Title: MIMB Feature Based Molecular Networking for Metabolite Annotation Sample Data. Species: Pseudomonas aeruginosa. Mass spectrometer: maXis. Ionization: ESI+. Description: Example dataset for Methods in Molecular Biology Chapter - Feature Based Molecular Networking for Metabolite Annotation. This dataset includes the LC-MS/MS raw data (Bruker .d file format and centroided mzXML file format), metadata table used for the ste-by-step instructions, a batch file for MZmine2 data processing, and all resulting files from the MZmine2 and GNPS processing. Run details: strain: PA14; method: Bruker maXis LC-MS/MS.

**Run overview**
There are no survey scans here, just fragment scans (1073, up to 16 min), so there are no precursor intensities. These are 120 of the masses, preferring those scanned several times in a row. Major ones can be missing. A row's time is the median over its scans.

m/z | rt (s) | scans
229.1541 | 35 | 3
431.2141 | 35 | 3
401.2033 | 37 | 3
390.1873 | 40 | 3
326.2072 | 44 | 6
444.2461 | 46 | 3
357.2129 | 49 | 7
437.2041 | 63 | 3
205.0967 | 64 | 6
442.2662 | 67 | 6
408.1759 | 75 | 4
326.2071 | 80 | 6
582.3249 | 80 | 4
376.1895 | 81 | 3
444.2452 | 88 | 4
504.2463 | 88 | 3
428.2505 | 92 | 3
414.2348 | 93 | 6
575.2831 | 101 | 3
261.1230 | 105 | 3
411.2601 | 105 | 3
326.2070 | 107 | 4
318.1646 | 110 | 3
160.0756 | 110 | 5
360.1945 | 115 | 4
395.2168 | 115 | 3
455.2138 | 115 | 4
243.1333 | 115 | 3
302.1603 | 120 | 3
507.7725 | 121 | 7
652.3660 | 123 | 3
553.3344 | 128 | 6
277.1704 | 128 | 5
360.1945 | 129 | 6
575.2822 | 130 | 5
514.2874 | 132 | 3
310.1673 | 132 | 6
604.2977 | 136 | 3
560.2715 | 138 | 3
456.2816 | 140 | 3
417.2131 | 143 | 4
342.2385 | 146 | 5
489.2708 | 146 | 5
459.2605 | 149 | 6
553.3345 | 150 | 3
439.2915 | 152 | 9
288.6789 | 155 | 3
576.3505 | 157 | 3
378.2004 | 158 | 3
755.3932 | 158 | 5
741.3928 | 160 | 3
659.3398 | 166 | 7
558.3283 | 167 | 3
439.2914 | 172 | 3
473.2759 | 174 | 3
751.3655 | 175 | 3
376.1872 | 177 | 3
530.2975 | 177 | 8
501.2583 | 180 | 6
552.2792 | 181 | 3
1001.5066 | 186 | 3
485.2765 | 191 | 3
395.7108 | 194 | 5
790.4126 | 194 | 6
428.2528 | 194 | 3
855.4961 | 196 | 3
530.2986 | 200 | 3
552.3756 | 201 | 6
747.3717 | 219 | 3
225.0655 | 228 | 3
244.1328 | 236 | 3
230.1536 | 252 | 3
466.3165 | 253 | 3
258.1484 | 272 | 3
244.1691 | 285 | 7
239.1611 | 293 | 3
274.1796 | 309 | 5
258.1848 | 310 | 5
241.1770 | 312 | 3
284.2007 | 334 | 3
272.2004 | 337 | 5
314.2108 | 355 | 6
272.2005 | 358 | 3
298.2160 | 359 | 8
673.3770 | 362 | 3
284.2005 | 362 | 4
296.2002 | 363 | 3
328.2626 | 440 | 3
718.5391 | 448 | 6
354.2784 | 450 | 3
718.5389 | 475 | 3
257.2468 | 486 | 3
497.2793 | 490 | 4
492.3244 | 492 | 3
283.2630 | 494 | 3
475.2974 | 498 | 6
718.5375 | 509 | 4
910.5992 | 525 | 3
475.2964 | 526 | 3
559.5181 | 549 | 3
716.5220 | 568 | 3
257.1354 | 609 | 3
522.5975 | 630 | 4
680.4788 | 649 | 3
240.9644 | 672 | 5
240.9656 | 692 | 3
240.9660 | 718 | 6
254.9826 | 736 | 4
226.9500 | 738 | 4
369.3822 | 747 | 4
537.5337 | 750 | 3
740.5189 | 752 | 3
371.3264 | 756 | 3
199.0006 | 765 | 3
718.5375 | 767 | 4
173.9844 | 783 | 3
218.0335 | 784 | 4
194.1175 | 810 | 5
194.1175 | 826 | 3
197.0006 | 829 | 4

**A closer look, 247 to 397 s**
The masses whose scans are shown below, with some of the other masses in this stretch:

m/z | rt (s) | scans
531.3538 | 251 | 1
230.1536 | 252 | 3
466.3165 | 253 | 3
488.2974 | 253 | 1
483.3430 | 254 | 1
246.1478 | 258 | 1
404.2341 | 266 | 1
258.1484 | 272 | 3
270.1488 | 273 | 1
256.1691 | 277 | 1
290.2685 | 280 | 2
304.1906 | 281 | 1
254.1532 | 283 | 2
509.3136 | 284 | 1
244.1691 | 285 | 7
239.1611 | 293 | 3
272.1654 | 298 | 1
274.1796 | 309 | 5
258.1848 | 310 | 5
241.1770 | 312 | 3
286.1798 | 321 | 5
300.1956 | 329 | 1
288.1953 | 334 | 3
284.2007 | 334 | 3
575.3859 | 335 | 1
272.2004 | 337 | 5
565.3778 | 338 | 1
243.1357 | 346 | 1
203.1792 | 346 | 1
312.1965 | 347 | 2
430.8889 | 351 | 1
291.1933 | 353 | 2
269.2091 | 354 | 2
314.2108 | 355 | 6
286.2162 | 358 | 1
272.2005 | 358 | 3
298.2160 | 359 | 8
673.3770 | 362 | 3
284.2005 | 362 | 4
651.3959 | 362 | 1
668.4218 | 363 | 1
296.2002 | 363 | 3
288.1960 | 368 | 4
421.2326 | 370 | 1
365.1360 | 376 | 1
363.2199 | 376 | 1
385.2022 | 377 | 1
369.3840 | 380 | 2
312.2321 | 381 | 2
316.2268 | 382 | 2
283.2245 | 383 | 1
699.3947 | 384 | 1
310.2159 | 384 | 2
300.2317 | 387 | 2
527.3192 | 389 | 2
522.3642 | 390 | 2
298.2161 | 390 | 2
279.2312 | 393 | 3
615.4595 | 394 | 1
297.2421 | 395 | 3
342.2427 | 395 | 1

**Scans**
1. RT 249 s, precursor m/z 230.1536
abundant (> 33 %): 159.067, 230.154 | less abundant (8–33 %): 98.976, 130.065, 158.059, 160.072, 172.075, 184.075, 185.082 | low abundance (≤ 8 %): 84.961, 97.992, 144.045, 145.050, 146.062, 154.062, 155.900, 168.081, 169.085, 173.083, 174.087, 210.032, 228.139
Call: Ion C15H20NO+, likely [M+H]+ of C15H19NO; structure open. This scan alone may not settle the call.
Peak formulas, by exact mass:
- 230.154 = precursor
- 172.075 = C11H10NO+
- 168.081 = C12H10N+
- 159.067 = C10H9NO+•
- 130.065 = C9H8N+
Chance of each structure for C15H19NO [M+H]+:
- 0.10 2-hexyl-1H-quinolin-4-one, CCCCCCc1cc(=O)c2ccccc2[nH]1 (in silico)
- 0.04 CC(C)CCCc1cc(=O)c2ccccc2[nH]1 (in silico)
- 0.03 2-(2,3-dimethylbutyl)quinoline-4-one, CC(C)C(C)Cc1cc(=O)c2ccccc2[nH]1
- 0.83 not listed

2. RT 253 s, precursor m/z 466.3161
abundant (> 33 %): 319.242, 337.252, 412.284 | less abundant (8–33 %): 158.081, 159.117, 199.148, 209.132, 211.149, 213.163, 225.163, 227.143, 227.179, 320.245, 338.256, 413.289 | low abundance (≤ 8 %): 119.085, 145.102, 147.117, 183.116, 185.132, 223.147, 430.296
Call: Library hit: glycocholic acid; C26H43NO6; [M+H]+; C12CC(O)CCC1(C)C1CC(O)C3(C)C(C(C)CCC(=O)NCC(=O)O)CCC3C1C(O)C2. A positional isomer or stereoisomer could give the same spectrum.
Peak formulas, by exact mass:
- 430.296 = C26H40NO4+
- 412.284 = C26H38NO3+
- 337.252 = C24H33O+
- 319.242 = C24H31+
- 227.179 = C17H23+
- 227.143 = C16H19O+
- 225.163 = C17H21+
- 213.163 = C16H21+
- 211.149 = C16H19+
- 209.132 = C16H17+
- 199.148 = C15H19+
- 185.132 = C14H17+
- 183.116 = C14H15+
- 159.117 = C12H15+
- 158.081 = C7H12NO3+
- 147.117 = C11H15+
- 145.102 = C11H13+
- 119.085 = C9H11+

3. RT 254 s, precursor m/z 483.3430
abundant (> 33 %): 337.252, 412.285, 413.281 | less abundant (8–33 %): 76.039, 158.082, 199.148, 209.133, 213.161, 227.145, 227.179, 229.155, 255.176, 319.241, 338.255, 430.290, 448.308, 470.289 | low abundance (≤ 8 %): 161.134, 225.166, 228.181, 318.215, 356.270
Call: Comes out with scan 2, and the two masses fit one molecule, C26H43NO6, as [M+H]+ there and [M+NH4]+ here. Formula C26H43NO6, ion [M+NH4]+. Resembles glycocholic acid (CC(CCC(=O)NCC(=O)O)C1CCC2C3C(O)CC4CC(O)CCC4(C)C3CC(O)C12C) but not peak for peak; possibly an isomer.
Peak formulas, by exact mass:
- 412.285 = C26H38NO3+
- 338.255 = C19H34N2O3+•
- 337.252 = C24H33O+
- 319.241 = C24H31+
- 255.176 = C18H23O+
- 229.155 = C11H21N2O3+
- 227.179 = C17H23+
- 209.133 = C16H17+
- 199.148 = C15H19+
- 158.082 = C7H12NO3+
- 76.039 = C2H6NO2+

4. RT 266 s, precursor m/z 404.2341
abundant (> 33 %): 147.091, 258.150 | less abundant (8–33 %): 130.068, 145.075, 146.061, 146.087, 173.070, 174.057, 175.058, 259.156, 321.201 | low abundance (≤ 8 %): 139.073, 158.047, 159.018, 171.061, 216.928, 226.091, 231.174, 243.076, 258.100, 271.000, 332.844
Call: Fragments with one fitting formula: 147.091 C9H11N2+, 145.075 C9H9N2+. No confident formula. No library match.

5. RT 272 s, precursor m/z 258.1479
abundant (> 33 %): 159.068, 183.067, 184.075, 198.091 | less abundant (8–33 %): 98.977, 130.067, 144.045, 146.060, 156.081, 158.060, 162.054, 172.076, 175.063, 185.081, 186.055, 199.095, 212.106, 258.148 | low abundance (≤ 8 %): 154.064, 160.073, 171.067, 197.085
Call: Best formula C16H19NO2 as [M+H]+; not identified further.
Peak formulas, by exact mass:
- 258.148 = precursor
- 198.091 = C13H12NO+
- 186.055 = C11H8NO2+
- 184.075 = C12H10NO+
- 183.067 = C12H9NO+•
- 172.076 = C11H10NO+
- 162.054 = C9H8NO2+
- 159.068 = C10H9NO+•
- 158.060 = C10H8NO+
- 156.081 = C11H10N+
- 154.064 = C11H8N+
- 146.060 = C9H8NO+
- 144.045 = C9H6NO+

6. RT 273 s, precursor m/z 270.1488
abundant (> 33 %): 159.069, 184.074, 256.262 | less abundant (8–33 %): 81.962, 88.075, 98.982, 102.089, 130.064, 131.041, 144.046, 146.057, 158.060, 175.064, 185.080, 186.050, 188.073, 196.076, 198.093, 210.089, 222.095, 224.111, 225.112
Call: Fragments with one fitting formula: 130.064 C9H8N+. No confident formula. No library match.

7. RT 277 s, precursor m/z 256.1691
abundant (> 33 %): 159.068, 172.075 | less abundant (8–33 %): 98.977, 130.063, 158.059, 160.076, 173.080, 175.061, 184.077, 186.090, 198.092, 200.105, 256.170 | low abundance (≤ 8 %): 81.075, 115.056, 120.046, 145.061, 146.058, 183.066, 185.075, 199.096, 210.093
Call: Composition C17H22NO+; not identified further. This scan alone may not settle the call.
Peak formulas, by exact mass:
- 256.170 = precursor
- 198.092 = C13H12NO+
- 172.075 = C11H10NO+
- 160.076 = C10H10NO+
- 159.068 = C10H9NO+•
- 158.059 = C10H8NO+

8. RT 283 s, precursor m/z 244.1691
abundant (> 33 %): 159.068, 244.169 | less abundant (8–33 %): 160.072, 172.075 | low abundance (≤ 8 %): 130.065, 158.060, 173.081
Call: Best structure, with high confidence: HHQ, CCCCCCCc1cc(=O)c2ccccc2[nH]1 (C16H21NO, [M+H]+).
Peak formulas, by exact mass:
- 244.169 = precursor
- 172.075 = C11H10NO+
- 159.068 = C10H9NO+•
- 130.065 = C9H8N+
Chance of each structure for C16H21NO [M+H]+:
- 1.00 HHQ, CCCCCCCc1cc(=O)c2ccccc2[nH]1
- 0.00 not listed

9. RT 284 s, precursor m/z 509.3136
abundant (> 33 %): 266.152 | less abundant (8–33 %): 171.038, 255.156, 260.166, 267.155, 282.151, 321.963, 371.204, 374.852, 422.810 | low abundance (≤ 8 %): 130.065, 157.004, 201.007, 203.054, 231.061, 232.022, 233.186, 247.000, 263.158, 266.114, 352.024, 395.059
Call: Elutes with scan 8, and together they fit one molecule, C16H21NO, as [M+H]+ there and [2M+Na]+ here. Best structure, with high confidence: HHQ, CCCCCCCc1cc(=O)c2ccccc2[nH]1 (C16H21NO, [2M+Na]+). This ion alone may not settle the call.
Peak formulas, by exact mass:
- 266.152 = C16H21NNaO+
- 130.065 = C9H8N+

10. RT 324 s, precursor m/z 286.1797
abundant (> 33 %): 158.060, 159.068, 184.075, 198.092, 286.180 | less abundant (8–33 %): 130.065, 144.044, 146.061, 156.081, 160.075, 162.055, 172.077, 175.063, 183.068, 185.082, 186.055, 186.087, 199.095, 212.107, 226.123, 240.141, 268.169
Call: C18H23NO2, [M+H]+, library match (level 2). SMILES CCCCCC=CCc1c(C)c(O)c2ccccc2[n+]1[O-].
Peak formulas, by exact mass:
- 286.180 = precursor
- 268.169 = C18H22NO+
- 226.123 = C15H16NO+
- 212.107 = C14H14NO+
- 198.092 = C13H12NO+
- 186.055 = C11H8NO2+
- 183.068 = C12H9NO+•
- 162.055 = C9H8NO2+
- 160.075 = C10H10NO+
- 159.068 = C10H9NO+•
- 158.060 = C10H8NO+
- 156.081 = C11H10N+
- 144.044 = C9H6NO+
- 130.065 = C9H8N+

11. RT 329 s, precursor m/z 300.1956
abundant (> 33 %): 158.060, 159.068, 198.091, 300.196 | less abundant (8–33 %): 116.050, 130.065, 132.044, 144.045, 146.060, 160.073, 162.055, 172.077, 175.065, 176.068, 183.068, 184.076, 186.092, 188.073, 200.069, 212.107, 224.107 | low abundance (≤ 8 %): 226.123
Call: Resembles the [M+H]+ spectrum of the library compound (CCCCCC=CCc1c(C)c(O)c2ccccc2[n+]1[O-], m/z 286.1802); the precursor differs by +CH2. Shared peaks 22, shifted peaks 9. So [M+H]+ of C19H25NO2. Reads as one more CH2 (methylated form or homolog). Treat the relationship as a lead only.
Peak formulas, by exact mass:
- 300.196 = precursor
- 226.123 = C15H16NO+
- 212.107 = C14H14NO+
- 198.091 = C13H12NO+
- 186.092 = C12H12NO+
- 184.076 = C12H10NO+
- 183.068 = C12H9NO+•
- 162.055 = C9H8NO2+
- 159.068 = C10H9NO+•
- 158.060 = C10H8NO+
- 146.060 = C9H8NO+
- 132.044 = C8H6NO+
- 130.065 = C9H8N+
- 116.050 = C8H6N+

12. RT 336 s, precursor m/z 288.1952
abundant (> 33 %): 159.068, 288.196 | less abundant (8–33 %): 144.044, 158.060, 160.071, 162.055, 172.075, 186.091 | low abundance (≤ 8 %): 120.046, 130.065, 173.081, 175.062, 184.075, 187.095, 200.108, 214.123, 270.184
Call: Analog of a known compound (CCCCCCCCCc1c(C)c(O)c2ccccc2[n+]1[O-]); mass difference -14.0157, -CH2. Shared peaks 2, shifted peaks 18. That gives C18H25NO2 ([M+H]+). Reads as one CH2 fewer (demethylated form or lower homolog). The formula is firmer than the structure.
Peak formulas, by exact mass:
- 288.196 = precursor
- 214.123 = C14H16NO+
- 200.108 = C13H14NO+
- 186.091 = C12H12NO+
- 172.075 = C11H10NO+
- 162.055 = C9H8NO2+
- 159.068 = C10H9NO+•
- 158.060 = C10H8NO+
- 144.044 = C9H6NO+
- 130.065 = C9H8N+

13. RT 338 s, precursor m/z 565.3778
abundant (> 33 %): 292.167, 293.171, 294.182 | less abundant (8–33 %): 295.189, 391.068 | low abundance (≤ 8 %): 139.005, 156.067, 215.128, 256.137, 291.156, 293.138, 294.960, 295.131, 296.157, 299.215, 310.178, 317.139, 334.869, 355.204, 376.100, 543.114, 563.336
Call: Composition C36H50N2NaO2+; not identified further.
Peak formulas, by exact mass:
- 355.204 = C24H28NaO+
- 310.178 = C18H25NNaO2+
- 294.182 = C18H25NNaO+
- 292.167 = C18H23NNaO+

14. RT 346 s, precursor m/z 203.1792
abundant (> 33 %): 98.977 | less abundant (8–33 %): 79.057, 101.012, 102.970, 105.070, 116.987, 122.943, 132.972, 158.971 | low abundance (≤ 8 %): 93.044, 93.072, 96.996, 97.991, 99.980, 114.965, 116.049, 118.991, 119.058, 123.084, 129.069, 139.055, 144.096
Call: Fragments with one fitting formula: 105.070 C8H9+. No confident formula. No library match.

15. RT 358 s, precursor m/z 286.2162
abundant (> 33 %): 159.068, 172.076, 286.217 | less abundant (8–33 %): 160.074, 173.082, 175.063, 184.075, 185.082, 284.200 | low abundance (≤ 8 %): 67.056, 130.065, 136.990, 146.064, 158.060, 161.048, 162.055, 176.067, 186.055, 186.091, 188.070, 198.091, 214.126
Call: Tentative formulas, best first: C19H28NO+, score 0.71. The first would be C19H27NO as [M+H]+. Assuming C19H28NO+: peaks explained: 186.091 C12H12NO+, 172.076 C11H10NO+, 158.060 C10H8NO+, 130.065 C9H8N+. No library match.

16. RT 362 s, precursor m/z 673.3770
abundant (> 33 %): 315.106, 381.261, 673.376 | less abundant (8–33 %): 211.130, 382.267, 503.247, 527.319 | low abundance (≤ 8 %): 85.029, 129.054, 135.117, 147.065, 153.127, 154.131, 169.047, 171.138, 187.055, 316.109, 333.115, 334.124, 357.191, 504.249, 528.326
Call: [M+Na]+ of C32H58O13; a weak lead is Rha-Rha-C10-C10, CCCCCCCC(CC(=O)O)OC(=O)CC(CCCCCCC)OC1OC(C)C(O)C(O)C1OC1OC(C)C(O)C(O)C1O or something close to it.
Peak formulas, by exact mass:
- 673.376 = precursor
- 527.319 = C26H48NaO9+
- 381.261 = C20H38NaO5+
- 357.191 = C18H29O7+
- 333.115 = C12H22NaO9+
- 315.106 = C12H20NaO8+
- 211.130 = C10H20NaO3+
- 171.138 = C10H19O2+
- 169.047 = C6H10NaO4+
- 135.117 = C10H15+
- 85.029 = C4H5O2+

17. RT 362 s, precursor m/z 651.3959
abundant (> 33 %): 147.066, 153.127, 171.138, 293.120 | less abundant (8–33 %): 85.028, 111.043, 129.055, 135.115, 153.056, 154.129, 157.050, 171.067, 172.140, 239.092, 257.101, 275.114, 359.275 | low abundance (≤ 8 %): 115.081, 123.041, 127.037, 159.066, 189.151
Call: Appears at about the same time as scan 16, and the two masses fit one molecule, C32H58O13, as [M+Na]+ there and [M+H]+ here. That would make the ion C32H59O13+.
Peak formulas, by exact mass:
- 275.114 = C12H19O7+
- 257.101 = C12H17O6+
- 239.092 = C12H15O5+
- 171.138 = C10H19O2+
- 159.066 = C7H11O4+
- 157.050 = C7H9O4+
- 153.127 = C10H17O+
- 153.056 = C8H9O3+
- 147.066 = C6H11O4+
- 129.055 = C6H9O3+
- 111.043 = C6H7O2+
- 85.028 = C4H5O2+
Chance of each structure for C32H58O13 [M+H]+:
- 0.49 Rha-Rha-C10-C10, CCCCCCCC(CC(=O)O)OC(=O)CC(CCCCCCC)OC1OC(C)C(O)C(O)C1OC1OC(C)C(O)C(O)C1O
- 0.08 CCCCCCCC(CC(=O)O)OC(=O)CC(CCCCCCC)OC1OC(C)C(O)C(OC2OC(C)C(O)C(O)C2O)C1O
- 0.43 not listed

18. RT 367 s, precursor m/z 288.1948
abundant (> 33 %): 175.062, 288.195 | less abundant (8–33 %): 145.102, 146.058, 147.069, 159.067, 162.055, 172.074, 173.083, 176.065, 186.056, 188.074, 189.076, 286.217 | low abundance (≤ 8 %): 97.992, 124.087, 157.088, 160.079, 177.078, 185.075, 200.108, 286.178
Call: Composition C18H26NO2+; not identified further. Class: Quinolines and derivatives.
Peak formulas, by exact mass:
- 288.195 = precursor
- 175.062 = C10H9NO2+•
- 173.083 = C11H11NO+•
- 162.055 = C9H8NO2+
- 159.067 = C10H9NO+•
- 147.069 = C9H9NO+•
- 145.102 = C11H13+

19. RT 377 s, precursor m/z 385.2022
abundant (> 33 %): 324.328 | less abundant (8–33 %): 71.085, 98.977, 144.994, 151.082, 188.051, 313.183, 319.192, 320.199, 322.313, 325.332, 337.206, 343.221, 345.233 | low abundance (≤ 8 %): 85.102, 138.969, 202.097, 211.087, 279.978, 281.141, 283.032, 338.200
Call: Fragments with one fitting formula: 85.102 C6H13+, 71.085 C5H11+. No confident formula. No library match.

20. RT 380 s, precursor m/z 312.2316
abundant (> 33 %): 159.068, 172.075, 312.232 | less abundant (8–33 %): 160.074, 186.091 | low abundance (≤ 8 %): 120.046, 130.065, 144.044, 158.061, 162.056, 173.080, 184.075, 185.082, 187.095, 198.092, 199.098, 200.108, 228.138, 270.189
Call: Ion C21H30NO+, likely [M+H]+ of C21H29NO; structure open.
Peak formulas, by exact mass:
- 312.232 = precursor
- 186.091 = C12H12NO+
- 184.075 = C12H10NO+
- 172.075 = C11H10NO+
- 159.068 = C10H9NO+•
Chance of each structure for C21H29NO [M+H]+:
- 0.08 2-(3'-(2'-hexylcyclopropyl)propyl)-4-hydroxyquinoline, CCCCCCC1CC1CCCc1cc(=O)c2ccccc2[nH]1
- 0.07 CCCCCCCCCC=CCc1cc(=O)c2ccccc2[nH]1 (in silico)
- 0.85 not listed

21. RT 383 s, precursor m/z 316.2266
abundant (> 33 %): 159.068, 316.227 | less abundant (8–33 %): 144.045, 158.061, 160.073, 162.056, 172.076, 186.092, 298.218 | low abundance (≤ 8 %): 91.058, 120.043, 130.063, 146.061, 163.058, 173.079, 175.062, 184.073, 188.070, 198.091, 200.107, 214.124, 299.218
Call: Ion C20H30NO2+, likely [M+H]+ of C20H29NO2; structure open. Class: Quinolines and derivatives.
Peak formulas, by exact mass:
- 316.227 = precursor
- 298.218 = C20H28NO+
- 214.124 = C14H16NO+
- 200.107 = C13H14NO+
- 186.092 = C12H12NO+
- 172.076 = C11H10NO+
- 162.056 = C9H8NO2+
- 159.068 = C10H9NO+•
- 158.061 = C10H8NO+
Chance of each structure for C20H29NO2 [M+H]+:
- 0.13 CCCCCCCCCCCc1cc(O)c2ccccc2[n+]1[O-] (in silico)
- 0.87 not listed

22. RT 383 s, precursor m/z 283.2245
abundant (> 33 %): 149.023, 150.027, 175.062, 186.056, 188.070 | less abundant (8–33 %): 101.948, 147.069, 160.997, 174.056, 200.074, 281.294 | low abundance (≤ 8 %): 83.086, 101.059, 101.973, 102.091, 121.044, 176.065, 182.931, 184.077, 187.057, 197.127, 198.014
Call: Fragments with one fitting formula: 83.086 C6H11+. No confident formula. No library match.

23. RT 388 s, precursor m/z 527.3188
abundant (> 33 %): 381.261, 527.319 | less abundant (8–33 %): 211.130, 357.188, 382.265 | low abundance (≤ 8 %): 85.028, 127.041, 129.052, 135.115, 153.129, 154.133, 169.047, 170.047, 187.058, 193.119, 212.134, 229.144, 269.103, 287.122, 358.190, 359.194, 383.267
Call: [M+Na]+ of C26H48O9; probably Rha-C10-C10, CCCCCCCC(CC(=O)O)OC(=O)CC(CCCCCCC)OC1OC(C)C(O)C(O)C1O or a near isomer.
Peak formulas, by exact mass:
- 527.319 = precursor
- 381.261 = C20H38NaO5+
- 357.188 = C16H30NaO7+
- 229.144 = C12H21O4+
- 211.130 = C10H20NaO3+
- 187.058 = C6H12NaO5+
- 169.047 = C6H10NaO4+
- 129.052 = C4H10NaO3+
- 85.028 = C4H5O2+

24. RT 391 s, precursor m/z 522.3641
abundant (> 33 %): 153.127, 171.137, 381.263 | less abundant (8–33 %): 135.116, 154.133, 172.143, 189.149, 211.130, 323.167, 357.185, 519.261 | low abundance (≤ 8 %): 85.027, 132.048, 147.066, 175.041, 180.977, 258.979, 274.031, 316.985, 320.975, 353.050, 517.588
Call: Appears at about the same time as scan 23, and together they fit one molecule, C26H48O9, as [M+Na]+ there and [M+NH4]+ here. That would make the ion C26H52NO9+.
Peak formulas, by exact mass:
- 189.149 = C10H21O3+
- 171.137 = C10H19O2+
- 153.127 = C10H17O+
- 147.066 = C6H11O4+
- 135.116 = C10H15+
- 85.027 = C4H5O2+

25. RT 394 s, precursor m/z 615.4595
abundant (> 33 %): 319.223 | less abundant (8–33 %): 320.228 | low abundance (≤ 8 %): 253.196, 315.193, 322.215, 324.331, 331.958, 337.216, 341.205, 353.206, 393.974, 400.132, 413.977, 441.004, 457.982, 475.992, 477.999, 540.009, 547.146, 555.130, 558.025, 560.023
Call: Tentative composition C36H64NaO6+.
Peak formulas, by exact mass:
- 337.216 = C23H29O2+
- 319.223 = C18H32NaO3+

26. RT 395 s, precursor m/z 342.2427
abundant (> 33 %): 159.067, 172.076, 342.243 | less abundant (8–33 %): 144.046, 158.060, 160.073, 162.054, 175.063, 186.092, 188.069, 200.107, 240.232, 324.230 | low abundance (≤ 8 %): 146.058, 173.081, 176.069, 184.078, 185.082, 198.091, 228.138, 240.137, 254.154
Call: Ion C22H32NO2+, likely [M+H]+ of C22H31NO2; structure open.
Peak formulas, by exact mass:
- 342.243 = precursor
- 254.154 = C17H20NO+
- 240.137 = C16H18NO+
- 228.138 = C15H18NO+
- 200.107 = C13H14NO+
- 198.091 = C13H12NO+
- 175.063 = C10H9NO2+•
- 172.076 = C11H10NO+
- 162.054 = C9H8NO2+
- 159.067 = C10H9NO+•
- 158.060 = C10H8NO+

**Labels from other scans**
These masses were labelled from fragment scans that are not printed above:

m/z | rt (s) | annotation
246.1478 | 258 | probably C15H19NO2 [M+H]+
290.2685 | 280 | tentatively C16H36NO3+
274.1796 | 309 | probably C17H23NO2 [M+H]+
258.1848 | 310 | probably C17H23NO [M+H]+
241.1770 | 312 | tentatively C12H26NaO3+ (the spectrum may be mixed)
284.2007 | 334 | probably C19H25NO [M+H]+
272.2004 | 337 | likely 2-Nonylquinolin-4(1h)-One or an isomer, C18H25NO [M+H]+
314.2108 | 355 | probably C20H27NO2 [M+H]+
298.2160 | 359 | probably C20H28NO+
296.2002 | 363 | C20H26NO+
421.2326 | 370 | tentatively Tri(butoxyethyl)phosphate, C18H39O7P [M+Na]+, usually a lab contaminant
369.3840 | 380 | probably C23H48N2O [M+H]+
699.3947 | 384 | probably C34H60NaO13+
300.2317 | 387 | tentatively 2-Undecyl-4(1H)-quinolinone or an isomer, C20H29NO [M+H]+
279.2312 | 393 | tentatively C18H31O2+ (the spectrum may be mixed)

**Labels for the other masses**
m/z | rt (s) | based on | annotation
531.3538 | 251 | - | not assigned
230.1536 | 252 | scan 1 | probably C15H19NO [M+H]+
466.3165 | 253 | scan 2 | putatively glycocholic acid, C26H43NO6 [M+H]+
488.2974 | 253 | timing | probably [M+Na]+ of the molecule that gives 466.3165 (putatively glycocholic acid)
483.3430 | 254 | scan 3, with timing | probably [M+NH4]+ of the molecule that gives 466.3165 (putatively glycocholic acid)
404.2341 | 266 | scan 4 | not assigned
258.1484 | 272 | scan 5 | probably C16H19NO2 [M+H]+
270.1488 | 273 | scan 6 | not assigned
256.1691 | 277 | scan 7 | probably C17H22NO+
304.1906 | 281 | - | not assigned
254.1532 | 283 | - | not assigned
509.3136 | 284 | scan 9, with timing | probably [2M+Na]+ of the molecule that gives 244.1691 (HHQ)
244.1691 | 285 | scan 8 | HHQ, C16H21NO [M+H]+
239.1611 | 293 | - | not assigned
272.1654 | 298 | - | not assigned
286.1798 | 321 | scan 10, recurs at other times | putatively CCCCCC=CCc1c(C)c(O)c2ccccc2[n+]1[O-], C18H23NO2 [M+H]+ (perhaps background, or a peak's tail)
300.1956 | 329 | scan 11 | probably C19H25NO2 [M+H]+
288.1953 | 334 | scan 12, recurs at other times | probably C18H25NO2 [M+H]+ (perhaps background, or a peak's tail)
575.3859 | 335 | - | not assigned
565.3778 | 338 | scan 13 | C36H50N2NaO2+
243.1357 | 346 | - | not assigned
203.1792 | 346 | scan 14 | not assigned
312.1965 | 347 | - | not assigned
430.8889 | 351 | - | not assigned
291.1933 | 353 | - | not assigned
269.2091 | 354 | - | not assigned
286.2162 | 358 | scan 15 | not assigned
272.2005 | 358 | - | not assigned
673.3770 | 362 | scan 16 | tentatively Rha-Rha-C10-C10 or an isomer, C32H58O13 [M+Na]+
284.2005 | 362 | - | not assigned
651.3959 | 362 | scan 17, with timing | probably [M+H]+ of the molecule that gives 673.3770 (tentatively Rha-Rha-C10-C10 or an isomer)
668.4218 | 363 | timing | probably [M+NH4]+ of the molecule that gives 673.3770 (tentatively Rha-Rha-C10-C10 or an isomer)
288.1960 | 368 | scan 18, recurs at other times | C18H26NO2+ (perhaps background, or a peak's tail)
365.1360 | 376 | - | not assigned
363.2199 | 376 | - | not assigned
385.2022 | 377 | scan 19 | not assigned
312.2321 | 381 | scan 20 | probably C21H29NO [M+H]+
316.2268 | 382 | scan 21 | probably C20H29NO2 [M+H]+
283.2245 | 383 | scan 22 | not assigned
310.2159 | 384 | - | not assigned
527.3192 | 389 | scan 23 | likely Rha-C10-C10 or an isomer, C26H48O9 [M+Na]+
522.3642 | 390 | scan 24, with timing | probably [M+NH4]+ of the molecule that gives 527.3192 (likely Rha-C10-C10 or an isomer)
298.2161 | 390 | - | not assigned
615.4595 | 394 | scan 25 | tentatively C36H64NaO6+
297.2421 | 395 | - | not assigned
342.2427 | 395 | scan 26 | probably C22H31NO2 [M+H]+

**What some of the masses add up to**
- At 253 s, 3 masses probably come from one molecule, putatively glycocholic acid (C26H43NO6): 466.3165 [M+H]+, 488.2974 [M+Na]+ and 483.3430 [M+NH4]+.
- At 285 s, 2 masses probably come from one molecule, HHQ (C16H21NO): 244.1691 [M+H]+ and 509.3136 [2M+Na]+.
- At 362 s, 3 masses probably come from one molecule, tentatively Rha-Rha-C10-C10 or an isomer (C32H58O13): 673.3770 [M+Na]+, 651.3959 [M+H]+ and 668.4218 [M+NH4]+.
- At 389 s, 2 masses probably come from one molecule, likely Rha-C10-C10 or an isomer (C26H48O9): 527.3192 [M+Na]+ and 522.3642 [M+NH4]+.